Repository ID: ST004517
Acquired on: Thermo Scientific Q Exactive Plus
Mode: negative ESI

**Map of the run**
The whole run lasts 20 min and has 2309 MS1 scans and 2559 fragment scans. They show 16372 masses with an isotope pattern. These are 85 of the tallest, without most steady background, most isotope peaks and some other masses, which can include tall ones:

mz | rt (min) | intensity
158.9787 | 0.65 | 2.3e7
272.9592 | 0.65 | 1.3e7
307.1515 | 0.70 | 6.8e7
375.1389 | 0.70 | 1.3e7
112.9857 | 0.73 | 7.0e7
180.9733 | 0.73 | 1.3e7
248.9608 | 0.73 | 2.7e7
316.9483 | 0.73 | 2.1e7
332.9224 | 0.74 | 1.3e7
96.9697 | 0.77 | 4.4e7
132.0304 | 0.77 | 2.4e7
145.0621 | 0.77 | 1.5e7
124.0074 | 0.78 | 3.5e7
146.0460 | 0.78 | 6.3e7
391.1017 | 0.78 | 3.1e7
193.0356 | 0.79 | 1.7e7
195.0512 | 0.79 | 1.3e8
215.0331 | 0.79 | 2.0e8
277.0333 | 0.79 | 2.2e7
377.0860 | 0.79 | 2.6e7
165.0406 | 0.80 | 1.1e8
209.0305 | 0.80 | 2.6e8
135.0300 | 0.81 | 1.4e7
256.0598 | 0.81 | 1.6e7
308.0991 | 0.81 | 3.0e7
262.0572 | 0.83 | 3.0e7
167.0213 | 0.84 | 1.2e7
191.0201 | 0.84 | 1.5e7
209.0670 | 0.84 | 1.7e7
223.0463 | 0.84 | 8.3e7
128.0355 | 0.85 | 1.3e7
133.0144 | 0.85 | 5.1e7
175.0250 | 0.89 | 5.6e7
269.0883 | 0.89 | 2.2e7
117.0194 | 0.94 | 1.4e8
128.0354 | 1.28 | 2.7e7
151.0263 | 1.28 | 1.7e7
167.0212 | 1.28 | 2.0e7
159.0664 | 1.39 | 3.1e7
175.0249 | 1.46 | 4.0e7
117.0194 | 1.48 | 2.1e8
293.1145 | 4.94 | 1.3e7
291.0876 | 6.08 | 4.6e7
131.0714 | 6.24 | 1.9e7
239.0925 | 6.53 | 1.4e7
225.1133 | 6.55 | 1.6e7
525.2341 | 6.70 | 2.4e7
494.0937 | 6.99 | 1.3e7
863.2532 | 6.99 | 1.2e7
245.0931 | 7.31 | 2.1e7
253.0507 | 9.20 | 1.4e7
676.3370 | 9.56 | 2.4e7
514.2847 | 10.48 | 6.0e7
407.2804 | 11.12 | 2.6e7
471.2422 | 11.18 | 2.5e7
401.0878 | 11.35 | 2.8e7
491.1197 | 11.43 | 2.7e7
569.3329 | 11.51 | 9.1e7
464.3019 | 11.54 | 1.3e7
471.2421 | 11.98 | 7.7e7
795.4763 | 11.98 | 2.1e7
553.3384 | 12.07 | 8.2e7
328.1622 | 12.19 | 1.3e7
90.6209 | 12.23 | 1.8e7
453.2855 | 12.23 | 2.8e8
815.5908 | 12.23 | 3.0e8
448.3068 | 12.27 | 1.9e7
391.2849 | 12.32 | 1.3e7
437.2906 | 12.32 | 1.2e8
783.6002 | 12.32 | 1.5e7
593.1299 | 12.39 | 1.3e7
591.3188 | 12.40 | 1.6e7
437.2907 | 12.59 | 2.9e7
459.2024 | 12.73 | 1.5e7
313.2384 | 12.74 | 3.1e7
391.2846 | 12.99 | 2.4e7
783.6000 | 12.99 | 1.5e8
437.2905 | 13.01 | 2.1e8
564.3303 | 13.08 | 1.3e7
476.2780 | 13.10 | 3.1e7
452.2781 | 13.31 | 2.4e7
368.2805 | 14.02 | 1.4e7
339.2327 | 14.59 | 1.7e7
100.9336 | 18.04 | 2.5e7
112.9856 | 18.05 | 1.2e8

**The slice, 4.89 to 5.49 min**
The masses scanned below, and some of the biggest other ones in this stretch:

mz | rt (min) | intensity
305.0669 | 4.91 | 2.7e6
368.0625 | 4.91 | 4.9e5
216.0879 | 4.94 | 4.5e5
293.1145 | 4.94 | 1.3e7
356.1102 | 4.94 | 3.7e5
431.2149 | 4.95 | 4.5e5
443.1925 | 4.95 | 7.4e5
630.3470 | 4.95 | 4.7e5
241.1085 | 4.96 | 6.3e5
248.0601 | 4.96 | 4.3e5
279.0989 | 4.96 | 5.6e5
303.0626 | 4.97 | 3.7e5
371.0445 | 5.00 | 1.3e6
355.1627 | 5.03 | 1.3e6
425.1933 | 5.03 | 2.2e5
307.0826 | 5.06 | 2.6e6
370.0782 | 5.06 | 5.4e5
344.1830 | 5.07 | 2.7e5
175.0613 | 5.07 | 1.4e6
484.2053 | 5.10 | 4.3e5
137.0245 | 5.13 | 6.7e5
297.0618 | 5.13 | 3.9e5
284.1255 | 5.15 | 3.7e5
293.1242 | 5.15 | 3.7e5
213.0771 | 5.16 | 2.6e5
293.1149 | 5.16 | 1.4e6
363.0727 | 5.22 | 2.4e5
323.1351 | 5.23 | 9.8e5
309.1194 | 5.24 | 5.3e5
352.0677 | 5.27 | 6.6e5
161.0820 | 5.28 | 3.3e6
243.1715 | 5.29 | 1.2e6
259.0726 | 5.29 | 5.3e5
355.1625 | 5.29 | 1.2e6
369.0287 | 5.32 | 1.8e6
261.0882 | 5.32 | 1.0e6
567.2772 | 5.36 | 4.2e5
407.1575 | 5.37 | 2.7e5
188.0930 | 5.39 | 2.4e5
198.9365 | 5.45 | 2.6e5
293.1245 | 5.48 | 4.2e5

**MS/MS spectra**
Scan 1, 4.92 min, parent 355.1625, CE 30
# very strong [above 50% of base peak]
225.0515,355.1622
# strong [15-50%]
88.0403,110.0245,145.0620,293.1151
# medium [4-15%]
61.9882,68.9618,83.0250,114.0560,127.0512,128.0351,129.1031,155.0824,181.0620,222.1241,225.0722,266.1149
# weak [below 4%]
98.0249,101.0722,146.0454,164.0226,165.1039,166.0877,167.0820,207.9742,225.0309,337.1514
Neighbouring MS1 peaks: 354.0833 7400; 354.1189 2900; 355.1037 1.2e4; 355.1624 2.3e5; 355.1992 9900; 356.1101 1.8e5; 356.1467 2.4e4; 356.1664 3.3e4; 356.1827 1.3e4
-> The ion is C15H23N4O6-. (p = 0.94).
Peaks: 83.0250 = C3H3N2O-; 88.0403 = C3H6NO2-; 98.0249 = C4H4NO2-; 101.0722 = C4H9N2O-; 110.0245 = C5H4NO2-; 114.0560 = C5H8NO2-; 127.0512 = C5H7N2O2-; 128.0351 = C5H6NO3-; 129.1031 = C6H13N2O-; 145.0620 = C5H9N2O3-; 146.0454 = C5H8NO4-; 155.0824 = C7H11N2O2-; 165.1039 = C9H13N2O- (loss of C6H10N2O5); 166.0877 = C9H12NO2- (loss of C6H11N3O4); 167.0820 = C8H11N2O2- (loss of C7H12N2O4); 181.0620 = C8H9N2O3- (loss of C7H14N2O3); 222.1241 = C11H16N3O2- (loss of C4H7NO4); 225.0515 = C9H9N2O5- (loss of C6H14N2O); 266.1149 = C12H16N3O4- (loss of C3H7NO2); 337.1514 = C15H21N4O5- (loss of H2O); 355.1622 = C15H23N4O6- (precursor)

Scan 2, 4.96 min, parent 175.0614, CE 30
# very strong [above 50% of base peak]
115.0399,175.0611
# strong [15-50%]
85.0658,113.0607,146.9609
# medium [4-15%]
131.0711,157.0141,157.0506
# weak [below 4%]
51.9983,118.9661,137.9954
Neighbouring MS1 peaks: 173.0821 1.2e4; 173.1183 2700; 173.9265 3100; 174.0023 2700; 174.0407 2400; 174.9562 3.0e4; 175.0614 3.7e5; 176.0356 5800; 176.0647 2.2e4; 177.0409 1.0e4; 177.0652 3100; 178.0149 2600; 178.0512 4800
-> Neutral formula C7H12O5 ([M-H]-); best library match 2-Isopropylmalic acid, SMILES CC(C)C(O)(CC(=O)O)C(=O)O. No standard was run, so an isomer is possible.
Peaks: 85.0658 = C5H9O- (loss of C2H2O4); 113.0607 = C6H9O2- (loss of CH2O3); 115.0399 = C5H7O3- (*C(O)(C(=O)O)C(C)C); 131.0711 = C6H11O3- (loss of CO2); 157.0506 = C7H9O4- (loss of H2O); 175.0611 = C7H11O5- (precursor)

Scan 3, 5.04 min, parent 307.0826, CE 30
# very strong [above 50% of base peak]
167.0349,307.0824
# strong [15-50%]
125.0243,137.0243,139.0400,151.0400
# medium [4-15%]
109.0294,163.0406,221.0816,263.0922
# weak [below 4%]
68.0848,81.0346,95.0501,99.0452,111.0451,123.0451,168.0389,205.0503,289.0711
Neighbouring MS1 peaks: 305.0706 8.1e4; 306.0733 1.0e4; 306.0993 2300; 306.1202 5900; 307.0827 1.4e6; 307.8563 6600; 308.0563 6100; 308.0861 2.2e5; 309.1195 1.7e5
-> The ion is C15H15O7-. (p = 1.00).
Peaks: 81.0346 = C5H5O-; 99.0452 = C5H7O2-; 109.0294 = C6H5O2- (loss of C9H10O5); 111.0451 = C6H7O2- (loss of C9H8O5); 125.0243 = C6H5O3- (loss of C9H10O4); 137.0243 = C7H5O3- (loss of C8H10O4); 139.0400 = C7H7O3- (loss of C8H8O4); 151.0400 = C8H7O3- (loss of C7H8O4); 163.0406 = C9H7O3- (loss of C6H8O4); 167.0349 = C8H7O4- (loss of C7H8O3); 221.0816 = C12H13O4- (loss of C3H2O3); 263.0922 = C14H15O5- (loss of CO2); 307.0824 = C15H15O7- (precursor)

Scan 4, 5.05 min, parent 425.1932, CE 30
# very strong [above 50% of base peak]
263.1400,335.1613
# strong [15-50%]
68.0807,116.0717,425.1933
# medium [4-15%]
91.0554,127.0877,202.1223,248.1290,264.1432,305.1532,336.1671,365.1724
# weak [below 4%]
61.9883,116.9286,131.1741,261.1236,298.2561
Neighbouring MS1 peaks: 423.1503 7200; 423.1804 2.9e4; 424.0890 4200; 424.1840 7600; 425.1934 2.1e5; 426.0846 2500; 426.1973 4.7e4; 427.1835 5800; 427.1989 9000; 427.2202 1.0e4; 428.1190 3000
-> Ion formula probably C20H29N2O8-. (p = 0.85).
Peaks: 91.0554 = C7H7-; 116.0717 = C5H10NO2-; 127.0877 = C6H11N2O-; 248.1290 = C14H18NO3- (loss of C6H11NO5); 263.1400 = C14H19N2O3- (loss of C6H10O5); 335.1613 = C17H23N2O5- (loss of C3H6O3); 365.1724 = C18H25N2O6- (loss of C2H4O2); 425.1933 = C20H29N2O8- (precursor)
Structure candidates for C20H30N2O8 [M-H]-, most likely first: CC(C)C(NC(=O)C(N)Cc1ccccc1)C(=O)OCC1OC(O)C(O)C(O)C1O, p=23%; CC(C)C(NC(=O)C(Cc1ccccc1)NCC(=O)C(O)C(O)C(O)CO)C(=O)O (in silico), p=7%; not listed, p=70%

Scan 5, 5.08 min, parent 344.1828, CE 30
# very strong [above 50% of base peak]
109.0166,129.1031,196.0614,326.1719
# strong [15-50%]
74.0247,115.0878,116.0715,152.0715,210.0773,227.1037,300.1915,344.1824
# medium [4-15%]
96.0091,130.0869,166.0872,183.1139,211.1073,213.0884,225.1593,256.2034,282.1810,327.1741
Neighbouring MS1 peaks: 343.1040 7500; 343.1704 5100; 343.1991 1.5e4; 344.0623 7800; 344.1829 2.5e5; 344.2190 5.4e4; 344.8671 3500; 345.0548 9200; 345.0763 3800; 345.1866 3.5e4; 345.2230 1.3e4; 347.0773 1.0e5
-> C15H26N3O6-; most likely C15H27N3O6 as [M-H]-. No structure assigned. (p = 0.99).
Peaks: 74.0247 = C2H4NO2-; 96.0091 = C4H2NO2-; 109.0166 = C5H3NO2-•; 115.0878 = C5H11N2O-; 116.0715 = C5H10NO2-; 129.1031 = C6H13N2O-; 130.0869 = C6H12NO2-; 152.0715 = C8H10NO2- (loss of C7H16N2O4); 166.0872 = C9H12NO2- (loss of C6H14N2O4); 183.1139 = C9H15N2O2- (loss of C6H11NO4); 196.0614 = C9H10NO4- (loss of C6H16N2O2); 210.0773 = C10H12NO4- (loss of C5H14N2O2); 213.0884 = C9H13N2O4- (loss of C6H13NO2); 227.1037 = C10H15N2O4- (loss of C5H11NO2); 256.2034 = C13H26N3O2- (loss of C2O4); 326.1719 = C15H24N3O5- (loss of H2O); 344.1824 = C15H26N3O6- (precursor)

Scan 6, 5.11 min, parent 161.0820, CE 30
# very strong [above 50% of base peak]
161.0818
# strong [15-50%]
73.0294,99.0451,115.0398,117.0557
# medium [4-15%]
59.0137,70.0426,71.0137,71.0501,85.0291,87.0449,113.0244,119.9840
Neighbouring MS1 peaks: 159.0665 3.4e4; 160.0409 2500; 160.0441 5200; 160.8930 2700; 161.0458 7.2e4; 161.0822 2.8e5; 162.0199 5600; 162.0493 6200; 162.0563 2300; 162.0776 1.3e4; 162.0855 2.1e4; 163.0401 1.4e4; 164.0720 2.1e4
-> The ion is C7H13O4-. (p = 1.00).
Peaks: 59.0137 = C2H3O2- (loss of C5H10O2); 71.0137 = C3H3O2- (loss of C4H10O2); 71.0501 = C4H7O- (loss of C3H6O3); 73.0294 = C3H5O2- (loss of C4H8O2); 85.0291 = C4H5O2- (loss of C3H8O2); 87.0449 = C4H7O2- (loss of C3H6O2); 99.0451 = C5H7O2- (loss of C2H6O2); 113.0244 = C5H5O3-; 115.0398 = C5H7O3- (loss of C2H6O); 117.0557 = C5H9O3- (loss of C2H4O); 161.0818 = C7H13O4- (precursor)

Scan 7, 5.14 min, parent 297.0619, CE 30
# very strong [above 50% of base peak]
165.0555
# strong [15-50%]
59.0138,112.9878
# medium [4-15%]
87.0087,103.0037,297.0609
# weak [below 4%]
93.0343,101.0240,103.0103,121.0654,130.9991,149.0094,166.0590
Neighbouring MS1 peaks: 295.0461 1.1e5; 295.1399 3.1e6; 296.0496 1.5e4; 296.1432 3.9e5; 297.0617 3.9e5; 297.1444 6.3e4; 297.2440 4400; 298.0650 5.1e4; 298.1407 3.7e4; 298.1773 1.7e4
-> C13H13O8-; most likely C13H14O8 as [M-H]-. No structure assigned. (p = 1.00).
Peaks: 59.0138 = C2H3O2-; 87.0087 = C3H3O3-; 103.0037 = C3H3O4- (loss of C10H10O4); 112.9878 = C4HO4- (loss of C9H12O4); 165.0555 = C9H9O3- (loss of C4H4O5); 297.0609 = C13H13O8- (precursor)
Structure candidates for C13H14O8 [M-H]-, most likely first: O=C(CCc1ccc(O)cc1)OC(C(=O)O)C(O)C(=O)O (in silico), p=12%; not listed, p=88%

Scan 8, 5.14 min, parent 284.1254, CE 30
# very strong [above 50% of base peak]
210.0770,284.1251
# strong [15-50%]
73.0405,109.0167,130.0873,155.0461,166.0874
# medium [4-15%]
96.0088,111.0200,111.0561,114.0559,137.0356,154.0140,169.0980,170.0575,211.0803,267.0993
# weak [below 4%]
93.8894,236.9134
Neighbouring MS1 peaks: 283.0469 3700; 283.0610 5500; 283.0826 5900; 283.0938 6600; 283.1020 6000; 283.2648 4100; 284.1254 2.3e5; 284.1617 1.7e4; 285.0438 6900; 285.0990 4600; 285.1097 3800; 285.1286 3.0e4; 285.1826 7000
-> Ion formula probably C12H18N3O5-. (p = 0.51).
Peaks: 73.0405 = C2H5N2O-; 96.0088 = C4H2NO2- (loss of C8H16N2O3); 109.0167 = C5H3NO2-•; 111.0561 = C5H7N2O- (loss of C7H11NO4); 114.0559 = C5H8NO2- (loss of C7H10N2O3); 130.0873 = C6H12NO2- (loss of C6H6N2O3); 137.0356 = C6H5N2O2- (loss of C6H13NO3); 154.0140 = C6H4NO4- (loss of C6H14N2O); 155.0461 = C6H7N2O3- (loss of C6H11NO2); 166.0874 = C9H12NO2- (loss of C3H6N2O3); 169.0980 = C8H13N2O2- (loss of C4H5NO3); 170.0575 = C6H8N3O3- (loss of C6H10O2); 210.0770 = C10H12NO4- (loss of C2H6N2O); 267.0993 = C12H15N2O5- (loss of NH3); 284.1251 = C12H18N3O5- (precursor)

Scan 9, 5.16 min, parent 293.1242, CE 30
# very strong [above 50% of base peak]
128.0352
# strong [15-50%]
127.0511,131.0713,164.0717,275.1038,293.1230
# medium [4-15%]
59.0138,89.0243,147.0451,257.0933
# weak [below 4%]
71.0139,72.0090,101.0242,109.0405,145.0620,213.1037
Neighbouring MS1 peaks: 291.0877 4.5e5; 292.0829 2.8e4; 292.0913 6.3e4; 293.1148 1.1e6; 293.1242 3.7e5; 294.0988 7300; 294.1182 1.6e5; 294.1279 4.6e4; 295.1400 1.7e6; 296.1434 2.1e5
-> The ion is C12H21O8-. This scan alone may not settle the call. Much of the strong signal is not assigned to this ion. The spectrum may be mixed.

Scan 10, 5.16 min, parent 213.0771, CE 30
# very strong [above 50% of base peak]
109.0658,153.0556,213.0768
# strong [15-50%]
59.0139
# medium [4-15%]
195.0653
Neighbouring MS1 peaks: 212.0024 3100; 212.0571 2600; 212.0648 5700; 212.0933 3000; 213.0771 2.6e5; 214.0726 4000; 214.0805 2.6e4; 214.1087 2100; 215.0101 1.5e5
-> The ion is C10H13O5-. (p = 1.00).
Peaks: 59.0139 = C2H3O2- (loss of C8H10O3); 109.0658 = C7H9O- (loss of C3H4O4); 153.0556 = C8H9O3- (loss of C2H4O2); 195.0653 = C10H11O4- (loss of H2O); 213.0768 = C10H13O5- (precursor)

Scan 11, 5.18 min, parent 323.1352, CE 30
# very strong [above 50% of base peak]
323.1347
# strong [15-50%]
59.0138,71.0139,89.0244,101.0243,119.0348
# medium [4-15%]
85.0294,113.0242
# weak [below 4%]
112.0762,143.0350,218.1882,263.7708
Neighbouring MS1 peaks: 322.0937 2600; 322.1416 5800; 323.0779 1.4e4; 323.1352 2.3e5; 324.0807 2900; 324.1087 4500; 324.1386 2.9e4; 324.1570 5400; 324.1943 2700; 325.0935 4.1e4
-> The ion is C13H23O9-. (p = 1.00).
Peaks: 59.0138 = C2H3O2-; 71.0139 = C3H3O2-; 85.0294 = C4H5O2-; 89.0244 = C3H5O3-; 101.0243 = C4H5O3-; 113.0242 = C5H5O3-; 119.0348 = C4H7O4-; 143.0350 = C6H7O4- (loss of C7H16O5); 323.1347 = C13H23O9- (precursor)

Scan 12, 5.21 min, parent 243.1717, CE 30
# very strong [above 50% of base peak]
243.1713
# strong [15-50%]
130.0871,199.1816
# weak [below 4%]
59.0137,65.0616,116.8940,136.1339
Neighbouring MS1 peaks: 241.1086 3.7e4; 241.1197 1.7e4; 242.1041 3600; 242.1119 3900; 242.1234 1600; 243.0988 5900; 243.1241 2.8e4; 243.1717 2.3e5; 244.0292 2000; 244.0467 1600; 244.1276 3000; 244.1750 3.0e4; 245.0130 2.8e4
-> Tentatively Leucylleucine, CC(C)CC(N)C(=O)NC(CC(C)C)C(=O)O or a related isomer (C12H24N2O3, [M-H]-). (p = 0.65). Class: Carboxylic acids and derivatives.
Peaks: 59.0137 = C2H3O2- (loss of C10H20N2O); 130.0871 = C6H12NO2- (loss of C6H11NO); 199.1816 = C11H23N2O- (loss of CO2); 243.1713 = C12H23N2O3- (precursor)
Structure candidates for C12H24N2O3 [M-H]-, most likely first: Leucylleucine, CC(C)CC(N)C(=O)NC(CC(C)C)C(=O)O, p=16%; H-Leu-Ile-OH, CCC(C)C(NC(=O)C(N)CC(C)C)C(=O)O, p=7%; H-Ile-Leu-OH, CCC(C)C(N)C(=O)NC(CC(C)C)C(=O)O, p=4%; Isoleucylisoleucine, CCC(C)C(N)C(=O)NC(C(=O)O)C(C)CC, p=4%; not listed, p=69%

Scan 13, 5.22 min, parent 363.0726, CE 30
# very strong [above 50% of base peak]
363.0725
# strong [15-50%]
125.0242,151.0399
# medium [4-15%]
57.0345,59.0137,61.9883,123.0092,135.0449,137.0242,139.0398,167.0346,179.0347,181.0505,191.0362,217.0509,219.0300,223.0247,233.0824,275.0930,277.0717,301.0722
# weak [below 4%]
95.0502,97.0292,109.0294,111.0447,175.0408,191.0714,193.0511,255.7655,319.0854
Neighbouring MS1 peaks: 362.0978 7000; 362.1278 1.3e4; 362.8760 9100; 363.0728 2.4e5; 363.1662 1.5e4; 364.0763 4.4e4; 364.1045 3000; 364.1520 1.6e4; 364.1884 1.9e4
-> The ion is C17H15O9-. (p = 0.99).
Peaks: 57.0345 = C3H5O-; 59.0137 = C2H3O2-; 95.0502 = C6H7O-; 97.0292 = C5H5O2-; 109.0294 = C6H5O2-; 111.0447 = C6H7O2-; 125.0242 = C6H5O3-; 135.0449 = C8H7O2-; 137.0242 = C7H5O3-; 139.0398 = C7H7O3-; 151.0399 = C8H7O3-; 167.0346 = C8H7O4- (loss of C9H8O5); 175.0408 = C10H7O3- (loss of C7H8O6); 179.0347 = C9H7O4- (loss of C8H8O5); 181.0505 = C9H9O4- (loss of C8H6O5); 191.0714 = C11H11O3- (loss of C6H4O6); 193.0511 = C10H9O4- (loss of C7H6O5); 217.0509 = C12H9O4- (loss of C5H6O5); 219.0300 = C11H7O5- (loss of C6H8O4); 223.0247 = C10H7O6- (loss of C7H8O3); 233.0824 = C13H13O4- (loss of C4H2O5); 275.0930 = C15H15O5- (loss of C2O4); 277.0717 = C14H13O6- (loss of C3H2O3); 301.0722 = C16H13O6- (loss of CH2O3); 363.0725 = C17H15O9- (precursor)

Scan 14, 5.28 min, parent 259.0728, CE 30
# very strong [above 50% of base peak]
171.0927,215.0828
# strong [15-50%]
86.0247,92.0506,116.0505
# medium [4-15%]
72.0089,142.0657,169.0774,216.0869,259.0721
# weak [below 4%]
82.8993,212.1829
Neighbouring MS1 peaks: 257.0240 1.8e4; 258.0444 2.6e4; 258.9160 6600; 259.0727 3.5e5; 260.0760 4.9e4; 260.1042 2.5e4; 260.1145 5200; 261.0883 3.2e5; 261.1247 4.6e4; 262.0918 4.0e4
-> Tentatively O=C(O)C1Cc2c([nH]c3ccccc23)C(C(=O)O)N1 (C13H12N2O4, [M-H]-). (p = 0.64).
Peaks: 72.0089 = C2H2NO2- (loss of C11H9NO2); 86.0247 = C3H4NO2- (loss of C10H7NO2); 92.0506 = C6H6N- (loss of C7H5NO4); 116.0505 = C8H6N- (loss of C5H5NO4); 142.0657 = C10H8N- (loss of C3H3NO4); 169.0774 = C11H9N2- (loss of C2H2O4); 171.0927 = C11H11N2- (loss of C2O4); 215.0828 = C12H11N2O2- (loss of CO2); 259.0721 = C13H11N2O4- (precursor)
Structure candidates for C13H12N2O4 [M-H]-, most likely first: O=C(O)C1Cc2c([nH]c3ccccc23)C(C(=O)O)N1, p=64%; not listed, p=36%

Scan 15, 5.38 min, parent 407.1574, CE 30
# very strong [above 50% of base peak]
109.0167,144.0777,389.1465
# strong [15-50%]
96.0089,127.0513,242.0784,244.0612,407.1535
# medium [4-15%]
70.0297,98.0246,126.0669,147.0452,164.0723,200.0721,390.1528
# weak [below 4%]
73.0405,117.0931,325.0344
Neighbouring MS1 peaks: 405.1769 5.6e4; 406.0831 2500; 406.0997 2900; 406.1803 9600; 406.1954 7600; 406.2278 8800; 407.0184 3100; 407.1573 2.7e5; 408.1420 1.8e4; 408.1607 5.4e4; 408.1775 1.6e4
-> Tentatively Gln-Asp-Phe, NC(=O)CCC(N)C(=O)NC(CC(=O)O)C(=O)NC(Cc1ccccc1)C(=O)O or a related isomer (C18H24N4O7, [M-H]-). (p = 0.52). Class: Polypeptides.
Peaks: 70.0297 = C3H4NO-; 96.0089 = C4H2NO2-; 98.0246 = C4H4NO2-; 109.0167 = C5H3NO2-•; 126.0669 = C5H8N3O-; 127.0513 = C5H7N2O2-; 144.0777 = C5H10N3O2-; 147.0452 = C9H7O2-; 164.0723 = C9H10NO2-; 200.0721 = C12H10NO2-; 242.0784 = C9H12N3O5- (loss of C9H11NO2); 244.0612 = C13H10NO4- (loss of C5H13N3O3); 389.1465 = C18H21N4O6- (loss of H2O); 407.1535 = C18H23N4O7- (precursor)
Structure candidates for C18H24N4O7 [M-H]-, most likely first: Gln-Asp-Phe, NC(=O)CCC(N)C(=O)NC(CC(=O)O)C(=O)NC(Cc1ccccc1)C(=O)O, p=38%; not listed, p=62%

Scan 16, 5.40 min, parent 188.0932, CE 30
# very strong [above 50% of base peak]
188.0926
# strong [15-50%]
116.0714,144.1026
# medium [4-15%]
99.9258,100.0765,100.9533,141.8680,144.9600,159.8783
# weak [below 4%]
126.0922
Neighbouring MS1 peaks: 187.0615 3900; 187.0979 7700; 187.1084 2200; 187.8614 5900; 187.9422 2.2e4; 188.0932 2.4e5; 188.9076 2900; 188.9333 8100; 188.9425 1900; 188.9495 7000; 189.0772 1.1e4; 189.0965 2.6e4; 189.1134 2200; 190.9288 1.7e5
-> C8H14NO4-; most likely C8H15NO4 as [M-H]-. No structure assigned. (p = 0.99). Class: Carboxylic acids and derivatives.
Peaks: 100.0765 = C5H10NO- (loss of C3H4O3); 116.0714 = C5H10NO2- (loss of C3H4O2); 126.0922 = C7H12NO- (loss of CH2O3); 144.1026 = C7H14NO2- (loss of CO2); 188.0926 = C8H14NO4- (precursor)
Structure candidates for C8H15NO4 [M-H]-, most likely first: N-Lactoyl-valine (N-Lac-Val), CC(O)C(=O)NC(C(=O)O)C(C)C, p=30%; not listed, p=70%

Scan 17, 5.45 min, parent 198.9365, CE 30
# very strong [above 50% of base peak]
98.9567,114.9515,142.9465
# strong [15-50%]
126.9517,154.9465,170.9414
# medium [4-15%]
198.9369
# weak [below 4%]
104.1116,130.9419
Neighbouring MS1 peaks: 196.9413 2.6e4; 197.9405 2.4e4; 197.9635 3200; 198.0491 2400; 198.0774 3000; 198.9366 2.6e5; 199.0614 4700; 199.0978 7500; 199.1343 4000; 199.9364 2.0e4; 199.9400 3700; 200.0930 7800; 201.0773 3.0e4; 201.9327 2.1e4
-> Reads as inorganic or metal-containing ion. (p = 0.80)

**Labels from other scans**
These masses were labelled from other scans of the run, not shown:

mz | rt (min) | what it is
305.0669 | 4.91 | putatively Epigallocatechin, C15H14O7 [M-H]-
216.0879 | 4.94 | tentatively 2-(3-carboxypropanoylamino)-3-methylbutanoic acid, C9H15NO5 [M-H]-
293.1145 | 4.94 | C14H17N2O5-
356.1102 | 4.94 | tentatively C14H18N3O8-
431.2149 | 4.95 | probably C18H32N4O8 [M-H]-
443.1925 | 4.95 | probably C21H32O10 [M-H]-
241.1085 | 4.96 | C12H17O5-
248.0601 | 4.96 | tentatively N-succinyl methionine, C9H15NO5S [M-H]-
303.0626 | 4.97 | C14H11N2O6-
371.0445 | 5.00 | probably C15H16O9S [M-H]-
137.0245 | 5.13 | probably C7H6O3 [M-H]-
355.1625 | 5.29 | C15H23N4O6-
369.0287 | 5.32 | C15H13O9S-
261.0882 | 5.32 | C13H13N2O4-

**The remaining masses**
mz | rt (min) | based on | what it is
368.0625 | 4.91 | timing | probably [M+NO3]- of the molecule that gives 305.0669 (putatively Epigallocatechin)
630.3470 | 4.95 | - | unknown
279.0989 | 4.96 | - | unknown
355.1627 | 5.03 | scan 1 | C15H23N4O6-
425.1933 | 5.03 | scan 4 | tentatively C20H29N2O8-
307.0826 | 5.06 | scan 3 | C15H15O7-
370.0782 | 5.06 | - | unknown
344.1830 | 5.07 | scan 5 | probably C15H27N3O6 [M-H]-
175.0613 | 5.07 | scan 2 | putatively 2-Isopropylmalic acid, C7H12O5 [M-H]-
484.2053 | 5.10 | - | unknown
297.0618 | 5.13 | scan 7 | probably C13H14O8 [M-H]-
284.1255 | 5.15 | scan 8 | tentatively C12H18N3O5-
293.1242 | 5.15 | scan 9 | probably C12H21O8- (the spectrum may be mixed)
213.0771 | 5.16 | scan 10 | C10H13O5-
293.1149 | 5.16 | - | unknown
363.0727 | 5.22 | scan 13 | C17H15O9-
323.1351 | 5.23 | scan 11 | C13H23O9-
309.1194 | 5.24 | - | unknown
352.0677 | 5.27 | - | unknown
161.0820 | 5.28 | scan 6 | C7H13O4-
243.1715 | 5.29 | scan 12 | tentatively Leucylleucine or an isomer, C12H24N2O3 [M-H]-
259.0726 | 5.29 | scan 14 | tentatively O=C(O)C1Cc2c([nH]c3ccccc23)C(C(=O)O)N1, C13H12N2O4 [M-H]-
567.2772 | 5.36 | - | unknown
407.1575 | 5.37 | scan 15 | tentatively Gln-Asp-Phe or an isomer, C18H24N4O7 [M-H]-
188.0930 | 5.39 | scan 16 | probably C8H15NO4 [M-H]-
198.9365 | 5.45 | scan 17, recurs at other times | probably an inorganic or metal-containing ion (perhaps background, or a peak's tail)
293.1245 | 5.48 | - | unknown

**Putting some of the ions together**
- At 4.91 min, 2 masses probably come from one molecule, putatively Epigallocatechin (C15H14O7): 305.0669 [M-H]- and 368.0625 [M+NO3]-.